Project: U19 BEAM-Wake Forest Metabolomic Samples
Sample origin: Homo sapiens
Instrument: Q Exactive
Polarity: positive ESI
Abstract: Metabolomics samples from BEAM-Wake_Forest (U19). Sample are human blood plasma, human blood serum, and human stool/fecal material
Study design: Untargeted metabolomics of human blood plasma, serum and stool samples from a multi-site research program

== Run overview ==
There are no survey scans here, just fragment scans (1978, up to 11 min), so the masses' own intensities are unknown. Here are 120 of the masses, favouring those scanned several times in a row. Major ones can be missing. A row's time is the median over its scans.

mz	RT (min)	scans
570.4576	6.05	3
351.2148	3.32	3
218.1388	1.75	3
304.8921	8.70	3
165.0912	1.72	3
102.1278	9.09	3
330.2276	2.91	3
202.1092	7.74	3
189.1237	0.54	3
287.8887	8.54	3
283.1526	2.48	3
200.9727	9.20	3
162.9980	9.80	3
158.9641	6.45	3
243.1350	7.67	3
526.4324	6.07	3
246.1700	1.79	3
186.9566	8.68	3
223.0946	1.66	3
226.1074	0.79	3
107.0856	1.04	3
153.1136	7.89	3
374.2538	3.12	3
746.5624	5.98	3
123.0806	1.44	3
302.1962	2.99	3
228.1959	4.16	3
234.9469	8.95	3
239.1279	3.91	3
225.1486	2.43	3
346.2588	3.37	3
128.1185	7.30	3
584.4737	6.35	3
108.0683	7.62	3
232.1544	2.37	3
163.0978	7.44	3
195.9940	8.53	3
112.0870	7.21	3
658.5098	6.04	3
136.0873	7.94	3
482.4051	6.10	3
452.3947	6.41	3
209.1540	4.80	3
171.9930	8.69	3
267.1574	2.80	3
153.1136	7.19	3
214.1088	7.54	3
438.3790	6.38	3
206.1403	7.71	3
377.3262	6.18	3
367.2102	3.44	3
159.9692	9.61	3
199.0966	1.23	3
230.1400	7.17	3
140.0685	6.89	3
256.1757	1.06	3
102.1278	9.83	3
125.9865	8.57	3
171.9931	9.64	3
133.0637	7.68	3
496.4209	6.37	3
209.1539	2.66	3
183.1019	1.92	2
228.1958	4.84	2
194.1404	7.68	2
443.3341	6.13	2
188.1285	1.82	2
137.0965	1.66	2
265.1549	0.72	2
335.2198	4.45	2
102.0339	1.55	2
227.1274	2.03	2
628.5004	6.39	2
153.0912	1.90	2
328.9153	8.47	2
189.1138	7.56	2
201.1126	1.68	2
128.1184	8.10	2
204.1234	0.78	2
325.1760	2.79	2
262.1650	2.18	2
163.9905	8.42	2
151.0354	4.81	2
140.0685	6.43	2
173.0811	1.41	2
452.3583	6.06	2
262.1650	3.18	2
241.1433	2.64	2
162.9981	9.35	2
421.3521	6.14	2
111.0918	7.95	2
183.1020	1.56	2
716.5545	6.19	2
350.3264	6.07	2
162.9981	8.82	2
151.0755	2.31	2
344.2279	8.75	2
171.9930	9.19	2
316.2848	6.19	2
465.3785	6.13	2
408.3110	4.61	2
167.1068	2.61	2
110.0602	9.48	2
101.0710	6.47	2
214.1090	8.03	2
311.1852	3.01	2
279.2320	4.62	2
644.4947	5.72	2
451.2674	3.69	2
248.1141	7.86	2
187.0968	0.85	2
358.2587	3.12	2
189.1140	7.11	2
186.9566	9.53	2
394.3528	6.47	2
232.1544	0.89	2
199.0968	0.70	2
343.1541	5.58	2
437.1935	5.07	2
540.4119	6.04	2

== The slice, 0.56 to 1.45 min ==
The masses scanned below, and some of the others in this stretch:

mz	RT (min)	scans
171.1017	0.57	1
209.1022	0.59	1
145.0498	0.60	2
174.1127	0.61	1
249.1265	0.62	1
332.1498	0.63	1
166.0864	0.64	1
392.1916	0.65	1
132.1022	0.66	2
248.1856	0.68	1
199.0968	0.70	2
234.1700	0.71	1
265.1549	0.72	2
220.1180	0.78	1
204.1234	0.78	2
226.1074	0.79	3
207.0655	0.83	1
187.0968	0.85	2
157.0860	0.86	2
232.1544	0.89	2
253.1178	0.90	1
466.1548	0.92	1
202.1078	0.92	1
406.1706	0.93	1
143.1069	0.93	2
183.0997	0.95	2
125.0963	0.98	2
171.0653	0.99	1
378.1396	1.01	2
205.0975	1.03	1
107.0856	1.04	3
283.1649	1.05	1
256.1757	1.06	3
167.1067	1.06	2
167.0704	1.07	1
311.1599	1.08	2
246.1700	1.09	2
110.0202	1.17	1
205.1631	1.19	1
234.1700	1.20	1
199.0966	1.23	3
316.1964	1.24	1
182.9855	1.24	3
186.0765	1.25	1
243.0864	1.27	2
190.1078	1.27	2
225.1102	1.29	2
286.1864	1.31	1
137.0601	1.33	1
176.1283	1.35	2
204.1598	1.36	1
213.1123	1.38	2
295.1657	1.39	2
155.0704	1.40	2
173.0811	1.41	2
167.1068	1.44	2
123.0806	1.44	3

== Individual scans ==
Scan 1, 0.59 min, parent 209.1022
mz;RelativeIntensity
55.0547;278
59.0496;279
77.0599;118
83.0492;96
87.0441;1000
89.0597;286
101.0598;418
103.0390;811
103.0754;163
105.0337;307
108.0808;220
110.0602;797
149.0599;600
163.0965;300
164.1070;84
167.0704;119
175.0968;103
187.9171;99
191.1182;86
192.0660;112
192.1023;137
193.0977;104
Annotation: The ion is C8H17O6+.
Annotated peaks: 55.0547 = C4H7+; 59.0496 = C3H7O+; 77.0599 = C3H9O2+; 83.0492 = C5H7O+; 87.0441 = C4H7O2+; 89.0597 = C4H9O2+; 101.0598 = C5H9O2+; 103.0390 = C4H7O3+; 103.0754 = C5H11O2+; 105.0337 = C7H5O+; 163.0965 = C7H15O4+

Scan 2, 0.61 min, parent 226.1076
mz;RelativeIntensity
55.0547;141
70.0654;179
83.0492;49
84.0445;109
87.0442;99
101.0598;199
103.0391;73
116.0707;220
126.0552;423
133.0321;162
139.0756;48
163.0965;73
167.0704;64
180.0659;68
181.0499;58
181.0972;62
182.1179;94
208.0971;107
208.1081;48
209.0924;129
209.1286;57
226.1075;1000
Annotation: The ion is C11H16NO4+.
Annotated peaks: 55.0547 = C4H7+; 70.0654 = C4H8N+; 83.0492 = C5H7O+; 84.0445 = C4H6NO+; 87.0442 = C4H7O2+; 101.0598 = C5H9O2+; 103.0391 = C4H7O3+; 116.0707 = C5H10NO2+; 126.0552 = C6H8NO2+; 139.0756 = C8H11O2+; 167.0704 = C9H11O3+; 180.0659 = C9H10NO3+; 181.0499 = C9H9O4+; 182.1179 = C10H16NO2+; 208.0971 = C11H14NO3+; 226.1075 = C11H16NO4+ precursor

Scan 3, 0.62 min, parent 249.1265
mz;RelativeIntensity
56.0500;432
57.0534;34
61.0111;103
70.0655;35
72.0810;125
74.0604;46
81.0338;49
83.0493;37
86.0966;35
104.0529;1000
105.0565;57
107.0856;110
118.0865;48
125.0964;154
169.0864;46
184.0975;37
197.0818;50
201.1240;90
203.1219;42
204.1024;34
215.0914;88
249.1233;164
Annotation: Tentative: met-val (C10H20N2O3S, [M+H]+), CSCCC(N)C(=O)NC(C(=O)O)C(C)C, or a close isomer. (Organic acids and derivatives / Carboxylic acids and derivatives).
Annotated peaks: 56.0500 = C3H6N+; 61.0111 = C2H5S+; 70.0655 = C4H8N+; 72.0810 = C4H10N+; 74.0604 = C3H8NO+; 86.0966 = C5H12N+; 104.0529 = C4H10NS+; 118.0865 = C5H12NO2+; 184.0975 = C9H14NO3+; 201.1240 = C9H17N2O3+; 203.1219 = C9H19N2OS+

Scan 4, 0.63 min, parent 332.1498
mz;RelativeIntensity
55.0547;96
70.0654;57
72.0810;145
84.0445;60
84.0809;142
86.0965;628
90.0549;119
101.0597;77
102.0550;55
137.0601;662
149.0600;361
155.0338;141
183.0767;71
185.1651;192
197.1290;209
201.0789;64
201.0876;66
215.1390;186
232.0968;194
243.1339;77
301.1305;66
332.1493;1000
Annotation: Small ions: 155.0338 C7H7O4+, 137.0601 C8H9O2+, 102.0550 C4H8NO2+, 101.0597 C5H9O2+, 90.0549 C3H8NO2+, 86.0965 C5H12N+, 84.0809 C5H10N+, 84.0445 C4H6NO+, 72.0810 C4H10N+, 70.0654 C4H8N+, 55.0547 C4H7+.

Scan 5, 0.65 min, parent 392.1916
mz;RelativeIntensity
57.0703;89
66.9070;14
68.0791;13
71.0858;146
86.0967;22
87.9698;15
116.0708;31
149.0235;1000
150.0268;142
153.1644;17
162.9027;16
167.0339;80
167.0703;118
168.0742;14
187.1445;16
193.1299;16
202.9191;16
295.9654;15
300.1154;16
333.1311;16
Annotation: Small ions: 71.0858 C5H11+, 57.0703 C4H9+.

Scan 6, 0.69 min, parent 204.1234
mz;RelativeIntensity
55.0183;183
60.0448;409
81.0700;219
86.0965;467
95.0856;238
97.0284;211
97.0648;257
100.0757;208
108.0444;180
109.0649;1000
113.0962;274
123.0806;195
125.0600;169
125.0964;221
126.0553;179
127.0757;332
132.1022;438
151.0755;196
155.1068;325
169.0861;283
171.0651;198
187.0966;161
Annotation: The ion is C9H18NO4+.
Annotated peaks: 55.0183 = C3H3O+; 81.0700 = C6H9+; 95.0856 = C7H11+; 97.0284 = C5H5O2+; 97.0648 = C6H9O+; 109.0649 = C7H9O+; 113.0962 = C7H13O+; 123.0806 = C8H11O+; 125.0600 = C7H9O2+; 125.0964 = C8H13O+; 127.0757 = C7H11O2+; 151.0755 = C9H11O2+; 169.0861 = C9H13O3+; 187.0966 = C9H15O4+

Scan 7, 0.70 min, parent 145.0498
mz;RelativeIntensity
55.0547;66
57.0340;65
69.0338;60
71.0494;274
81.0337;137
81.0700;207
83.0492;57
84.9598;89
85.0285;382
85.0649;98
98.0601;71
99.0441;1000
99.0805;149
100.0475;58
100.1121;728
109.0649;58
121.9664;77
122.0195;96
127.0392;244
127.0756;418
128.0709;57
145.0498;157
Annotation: The ion is C6H9O4+.
Annotated peaks: 55.0547 = C4H7+; 57.0340 = C3H5O+; 69.0338 = C4H5O+; 71.0494 = C4H7O+; 81.0337 = C5H5O+; 83.0492 = C5H7O+; 85.0285 = C4H5O2+; 99.0441 = C5H7O2+; 127.0392 = C6H7O3+; 145.0498 = C6H9O4+ precursor

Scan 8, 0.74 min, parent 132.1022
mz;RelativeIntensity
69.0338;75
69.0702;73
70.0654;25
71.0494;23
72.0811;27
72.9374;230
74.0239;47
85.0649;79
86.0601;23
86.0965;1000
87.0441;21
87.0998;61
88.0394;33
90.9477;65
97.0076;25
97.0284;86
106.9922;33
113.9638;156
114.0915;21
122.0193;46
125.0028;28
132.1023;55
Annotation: Ion C6H14NO2+, likely [M+H]+ of C6H13NO2; structure open.
Annotated peaks: 69.0338 = C4H5O+; 69.0702 = C5H9+; 74.0239 = C2H4NO2+; 85.0649 = C5H9O+; 86.0965 = C5H12N+; 132.1023 = C6H14NO2+ precursor
Ranked candidates for C6H13NO2 [M+H]+: 0.11 Leucine, CC(C)CC(N)C(=O)O; 0.11 Isoleucine, CCC(C)C(N)C(=O)O; 0.05 Norleucine, CCCCC(N)C(=O)O; 0.73 not listed

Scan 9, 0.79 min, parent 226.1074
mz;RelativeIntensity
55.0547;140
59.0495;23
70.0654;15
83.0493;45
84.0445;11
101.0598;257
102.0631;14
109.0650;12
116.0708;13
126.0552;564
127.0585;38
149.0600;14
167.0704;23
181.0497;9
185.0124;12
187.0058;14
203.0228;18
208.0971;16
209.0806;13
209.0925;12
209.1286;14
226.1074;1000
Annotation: Ion C11H16NO4+, likely [M+H]+ of C11H15NO4; structure open.
Annotated peaks: 55.0547 = C4H7+; 59.0495 = C3H7O+; 83.0493 = C5H7O+; 101.0598 = C5H9O2+; 126.0552 = C6H8NO2+; 167.0704 = C9H11O3+; 226.1074 = C11H16NO4+ precursor
Ranked candidates for C11H15NO4 [M+H]+: 0.17 5-(3-hydroxy-2-methyl-4-oxo-1-pyridinyl)pentanoic acid, Cc1c(O)c(=O)ccn1CCCCC(=O)O; 0.06 Cc1cc(O)cc(=O)n1CCCCC(=O)O (in silico); 0.77 not listed

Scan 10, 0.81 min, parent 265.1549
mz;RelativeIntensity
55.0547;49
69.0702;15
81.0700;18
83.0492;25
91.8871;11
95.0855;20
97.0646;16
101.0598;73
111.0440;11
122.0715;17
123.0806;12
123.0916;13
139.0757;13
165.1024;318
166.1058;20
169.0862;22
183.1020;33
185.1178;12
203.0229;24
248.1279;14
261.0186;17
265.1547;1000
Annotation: The ion is C14H21N2O3+.
Annotated peaks: 55.0547 = C4H7+; 69.0702 = C5H9+; 81.0700 = C6H9+; 83.0492 = C5H7O+; 95.0855 = C7H11+; 97.0646 = C6H9O+; 101.0598 = C5H9O2+; 123.0916 = C7H11N2+; 139.0757 = C8H11O2+; 165.1024 = C9H13N2O+; 169.0862 = C9H13O3+; 183.1020 = C10H15O3+; 248.1279 = C14H18NO3+; 265.1547 = C14H21N2O3+ precursor

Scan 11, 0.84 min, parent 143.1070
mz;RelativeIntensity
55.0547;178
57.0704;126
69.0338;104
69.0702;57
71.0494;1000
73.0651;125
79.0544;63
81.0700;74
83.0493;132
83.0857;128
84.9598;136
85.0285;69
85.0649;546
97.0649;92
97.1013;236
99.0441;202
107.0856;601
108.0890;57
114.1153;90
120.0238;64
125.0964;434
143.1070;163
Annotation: The ion is C8H15O2+.
Annotated peaks: 55.0547 = C4H7+; 57.0704 = C4H9+; 69.0338 = C4H5O+; 69.0702 = C5H9+; 71.0494 = C4H7O+; 73.0651 = C4H9O+; 79.0544 = C6H7+; 81.0700 = C6H9+; 83.0493 = C5H7O+; 83.0857 = C6H11+; 85.0285 = C4H5O2+; 85.0649 = C5H9O+; 97.0649 = C6H9O+; 97.1013 = C7H13+; 99.0441 = C5H7O2+; 107.0856 = C8H11+; 125.0964 = C8H13O+; 143.1070 = C8H15O2+ precursor

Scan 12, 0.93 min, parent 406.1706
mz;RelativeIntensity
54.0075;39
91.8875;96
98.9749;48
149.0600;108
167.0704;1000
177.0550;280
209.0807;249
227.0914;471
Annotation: Ion C17H28NO10+, likely [M+NH4]+ of C17H24O10; structure open. Likely class: Organooxygen compounds.
Annotated peaks: 149.0600 = C9H9O2+; 167.0704 = C9H11O3+; 177.0550 = C10H9O3+; 209.0807 = C11H13O4+; 227.0914 = C11H15O5+
Ranked candidates for C17H24O10 [M+NH4]+: 0.16 COc1cc(CCC(=O)O)cc(OC)c1OC1OC(CO)C(O)C(O)C1O (in silico); 0.03 COc1cc(CCC(=O)OC2OC(CO)C(O)C(O)C2O)cc(OC)c1O (in silico); 0.81 not listed

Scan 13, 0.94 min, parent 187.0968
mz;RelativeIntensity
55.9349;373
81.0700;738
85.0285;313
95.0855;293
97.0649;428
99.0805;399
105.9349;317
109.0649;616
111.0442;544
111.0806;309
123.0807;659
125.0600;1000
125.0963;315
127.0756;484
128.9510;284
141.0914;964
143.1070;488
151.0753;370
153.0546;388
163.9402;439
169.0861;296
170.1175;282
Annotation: The ion is C9H15O4+.
Annotated peaks: 81.0700 = C6H9+; 85.0285 = C4H5O2+; 95.0855 = C7H11+; 97.0649 = C6H9O+; 99.0805 = C6H11O+; 109.0649 = C7H9O+; 111.0442 = C6H7O2+; 111.0806 = C7H11O+; 123.0807 = C8H11O+; 125.0600 = C7H9O2+; 125.0963 = C8H13O+; 127.0756 = C7H11O2+; 141.0914 = C8H13O2+; 143.1070 = C8H15O2+; 151.0753 = C9H11O2+; 153.0546 = C8H9O3+; 169.0861 = C9H13O3+

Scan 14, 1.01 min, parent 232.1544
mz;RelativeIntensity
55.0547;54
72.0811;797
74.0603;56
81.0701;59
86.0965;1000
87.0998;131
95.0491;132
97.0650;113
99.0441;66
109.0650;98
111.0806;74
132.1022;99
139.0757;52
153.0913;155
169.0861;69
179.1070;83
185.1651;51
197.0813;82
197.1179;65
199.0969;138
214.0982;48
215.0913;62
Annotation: The ion is C11H22NO4+.
Annotated peaks: 55.0547 = C4H7+; 81.0701 = C6H9+; 95.0491 = C6H7O+; 97.0650 = C6H9O+; 99.0441 = C5H7O2+; 109.0650 = C7H9O+; 111.0806 = C7H11O+; 139.0757 = C8H11O2+; 153.0913 = C9H13O2+; 169.0861 = C9H13O3+; 179.1070 = C11H15O2+; 197.1179 = C11H17O3+

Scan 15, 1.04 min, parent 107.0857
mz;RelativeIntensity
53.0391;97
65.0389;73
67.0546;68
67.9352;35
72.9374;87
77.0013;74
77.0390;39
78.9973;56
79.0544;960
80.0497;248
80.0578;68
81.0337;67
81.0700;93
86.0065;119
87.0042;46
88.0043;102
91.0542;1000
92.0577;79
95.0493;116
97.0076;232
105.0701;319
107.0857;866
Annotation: The ion is C8H11+.
Annotated peaks: 53.0391 = C4H5+; 65.0389 = C5H5+; 67.0546 = C5H7+; 79.0544 = C6H7+; 81.0700 = C6H9+; 91.0542 = C7H7+; 107.0857 = C8H11+ precursor

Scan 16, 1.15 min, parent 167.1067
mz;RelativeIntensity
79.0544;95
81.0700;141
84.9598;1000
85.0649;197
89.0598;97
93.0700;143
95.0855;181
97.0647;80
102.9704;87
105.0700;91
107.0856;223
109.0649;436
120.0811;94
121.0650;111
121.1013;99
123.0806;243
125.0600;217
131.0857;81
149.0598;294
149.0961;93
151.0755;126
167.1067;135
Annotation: Ion C10H15O2+, likely [M+H]+ of C10H14O2; structure open.
Annotated peaks: 79.0544 = C6H7+; 81.0700 = C6H9+; 85.0649 = C5H9O+; 93.0700 = C7H9+; 95.0855 = C7H11+; 97.0647 = C6H9O+; 105.0700 = C8H9+; 107.0856 = C8H11+; 109.0649 = C7H9O+; 121.0650 = C8H9O+; 121.1013 = C9H13+; 123.0806 = C8H11O+; 125.0600 = C7H9O2+; 131.0857 = C10H11+; 149.0961 = C10H13O+; 151.0755 = C9H11O2+; 167.1067 = C10H15O2+ precursor

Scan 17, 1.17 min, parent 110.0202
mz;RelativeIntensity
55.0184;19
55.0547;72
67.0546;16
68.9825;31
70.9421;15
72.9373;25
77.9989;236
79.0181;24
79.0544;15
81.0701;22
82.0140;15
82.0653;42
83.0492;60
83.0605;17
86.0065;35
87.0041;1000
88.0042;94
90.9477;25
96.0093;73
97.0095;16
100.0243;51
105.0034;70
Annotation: Likely inorganic or metal-containing ion. This scan alone may not settle the call.

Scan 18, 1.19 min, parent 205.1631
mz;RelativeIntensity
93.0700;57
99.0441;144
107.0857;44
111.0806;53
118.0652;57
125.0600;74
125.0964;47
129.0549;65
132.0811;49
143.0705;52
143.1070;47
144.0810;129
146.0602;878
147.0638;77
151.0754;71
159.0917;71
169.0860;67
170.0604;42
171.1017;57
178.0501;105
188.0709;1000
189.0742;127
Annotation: Unknown.

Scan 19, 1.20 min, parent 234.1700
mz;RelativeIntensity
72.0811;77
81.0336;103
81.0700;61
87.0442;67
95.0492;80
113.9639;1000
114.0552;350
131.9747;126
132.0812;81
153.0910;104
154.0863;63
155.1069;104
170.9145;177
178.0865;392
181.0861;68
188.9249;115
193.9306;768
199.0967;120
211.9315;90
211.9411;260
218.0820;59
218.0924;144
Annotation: Ion formula probably C11H24NO4+. Much of the strong signal is not assigned to this ion.

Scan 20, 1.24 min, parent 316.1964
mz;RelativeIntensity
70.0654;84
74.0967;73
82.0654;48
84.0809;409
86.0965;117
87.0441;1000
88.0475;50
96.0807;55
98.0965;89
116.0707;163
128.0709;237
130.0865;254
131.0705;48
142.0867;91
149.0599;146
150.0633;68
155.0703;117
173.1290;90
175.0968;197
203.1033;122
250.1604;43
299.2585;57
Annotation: Ion formula probably C12H30NO8+. This ion alone may not settle the call.
Annotated peaks: 70.0654 = C4H8N+; 74.0967 = C4H12N+; 82.0654 = C5H8N+; 84.0809 = C5H10N+; 86.0965 = C5H12N+; 87.0441 = C4H7O2+; 96.0807 = C6H10N+; 98.0965 = C6H12N+; 116.0707 = C5H10NO2+; 128.0709 = C6H10NO2+; 130.0865 = C6H12NO2+; 131.0705 = C6H11O3+; 142.0867 = C7H12NO2+; 149.0599 = C9H9O2+; 155.0703 = C8H11O3+

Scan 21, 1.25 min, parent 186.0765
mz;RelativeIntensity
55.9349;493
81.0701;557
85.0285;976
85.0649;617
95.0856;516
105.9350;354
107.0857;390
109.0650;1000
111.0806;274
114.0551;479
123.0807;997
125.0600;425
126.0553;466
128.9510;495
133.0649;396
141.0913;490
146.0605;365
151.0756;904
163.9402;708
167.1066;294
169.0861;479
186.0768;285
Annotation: Ion formula probably C8H12NO4+. This scan alone may not settle the call.

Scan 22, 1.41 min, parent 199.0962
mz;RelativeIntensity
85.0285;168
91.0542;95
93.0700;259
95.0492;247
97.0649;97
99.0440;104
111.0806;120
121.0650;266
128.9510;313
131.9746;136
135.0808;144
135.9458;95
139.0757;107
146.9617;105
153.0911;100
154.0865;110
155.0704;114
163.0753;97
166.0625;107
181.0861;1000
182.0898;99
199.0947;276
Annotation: Ion C10H15O4+, likely [M+H]+ of C10H14O4; structure open.
Annotated peaks: 85.0285 = C4H5O2+; 91.0542 = C7H7+; 93.0700 = C7H9+; 95.0492 = C6H7O+; 97.0649 = C6H9O+; 99.0440 = C5H7O2+; 111.0806 = C7H11O+; 121.0650 = C8H9O+; 135.0808 = C9H11O+; 139.0757 = C8H11O2+; 153.0911 = C9H13O2+; 155.0704 = C8H11O3+; 163.0753 = C10H11O2+; 166.0625 = C9H10O3+•; 181.0861 = C10H13O3+; 199.0947 = C10H15O4+ precursor

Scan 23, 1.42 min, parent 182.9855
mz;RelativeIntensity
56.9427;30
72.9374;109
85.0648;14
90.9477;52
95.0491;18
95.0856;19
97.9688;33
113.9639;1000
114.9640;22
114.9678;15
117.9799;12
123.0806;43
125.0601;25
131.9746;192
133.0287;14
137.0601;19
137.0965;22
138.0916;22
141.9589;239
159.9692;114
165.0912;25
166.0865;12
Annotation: Likely inorganic or metal-containing ion.

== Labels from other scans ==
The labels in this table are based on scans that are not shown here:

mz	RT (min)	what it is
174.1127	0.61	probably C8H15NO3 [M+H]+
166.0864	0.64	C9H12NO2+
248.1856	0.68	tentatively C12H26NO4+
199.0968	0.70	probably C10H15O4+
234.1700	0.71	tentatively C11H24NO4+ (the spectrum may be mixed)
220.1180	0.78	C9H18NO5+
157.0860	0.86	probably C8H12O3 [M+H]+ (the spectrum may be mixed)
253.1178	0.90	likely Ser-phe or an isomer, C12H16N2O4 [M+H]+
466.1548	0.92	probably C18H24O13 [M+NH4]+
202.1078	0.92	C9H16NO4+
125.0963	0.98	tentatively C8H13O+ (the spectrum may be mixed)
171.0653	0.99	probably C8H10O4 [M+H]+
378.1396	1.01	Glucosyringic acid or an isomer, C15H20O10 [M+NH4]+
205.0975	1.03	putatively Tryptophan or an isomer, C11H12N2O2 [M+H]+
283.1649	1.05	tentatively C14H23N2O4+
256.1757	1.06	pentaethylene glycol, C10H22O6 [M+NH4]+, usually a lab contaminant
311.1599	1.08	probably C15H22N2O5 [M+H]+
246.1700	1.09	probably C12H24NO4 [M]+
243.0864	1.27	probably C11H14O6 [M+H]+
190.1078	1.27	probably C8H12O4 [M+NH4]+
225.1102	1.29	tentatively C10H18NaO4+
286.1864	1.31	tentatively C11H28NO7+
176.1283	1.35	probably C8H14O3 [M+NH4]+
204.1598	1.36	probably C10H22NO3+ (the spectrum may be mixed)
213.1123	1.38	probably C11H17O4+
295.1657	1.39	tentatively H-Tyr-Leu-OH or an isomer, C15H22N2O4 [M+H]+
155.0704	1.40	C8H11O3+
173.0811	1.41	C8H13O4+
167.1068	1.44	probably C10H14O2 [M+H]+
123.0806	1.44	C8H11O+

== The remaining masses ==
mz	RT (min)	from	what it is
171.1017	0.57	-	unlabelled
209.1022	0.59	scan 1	C8H17O6+
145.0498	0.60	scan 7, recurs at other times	C6H9O4+ (perhaps background, or a peak's tail)
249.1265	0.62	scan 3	tentatively met-val or an isomer, C10H20N2O3S [M+H]+
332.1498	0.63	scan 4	unlabelled
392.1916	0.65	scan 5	unlabelled
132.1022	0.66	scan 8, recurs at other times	probably C6H13NO2 [M+H]+ (perhaps background, or a peak's tail)
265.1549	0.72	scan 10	C14H21N2O3+
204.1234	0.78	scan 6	C9H18NO4+
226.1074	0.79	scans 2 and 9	probably C11H15NO4 [M+H]+
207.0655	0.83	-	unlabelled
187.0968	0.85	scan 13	C9H15O4+
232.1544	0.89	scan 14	C11H22NO4+
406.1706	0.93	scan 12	probably C17H24O10 [M+NH4]+
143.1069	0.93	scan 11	C8H15O2+
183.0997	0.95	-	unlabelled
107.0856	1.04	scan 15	C8H11+
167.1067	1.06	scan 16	probably C10H14O2 [M+H]+
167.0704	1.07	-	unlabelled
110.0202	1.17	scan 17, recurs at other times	probably an inorganic or metal-containing ion (perhaps background, or a peak's tail)
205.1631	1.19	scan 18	unlabelled
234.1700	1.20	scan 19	tentatively C11H24NO4+ (the spectrum may be mixed)
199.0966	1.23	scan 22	probably C10H14O4 [M+H]+
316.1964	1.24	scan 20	tentatively C12H30NO8+
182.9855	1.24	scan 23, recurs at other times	probably an inorganic or metal-containing ion (perhaps background, or a peak's tail)
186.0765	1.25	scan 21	tentatively C8H12NO4+
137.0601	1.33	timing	probably [M+H-2H2O]+ of the molecule that gives 190.1078 (C8H12O4)

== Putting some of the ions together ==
- At 1.27 min, 2 masses probably come from one molecule, C8H12O4: 190.1078 [M+NH4]+ and 137.0601 [M+H-2H2O]+.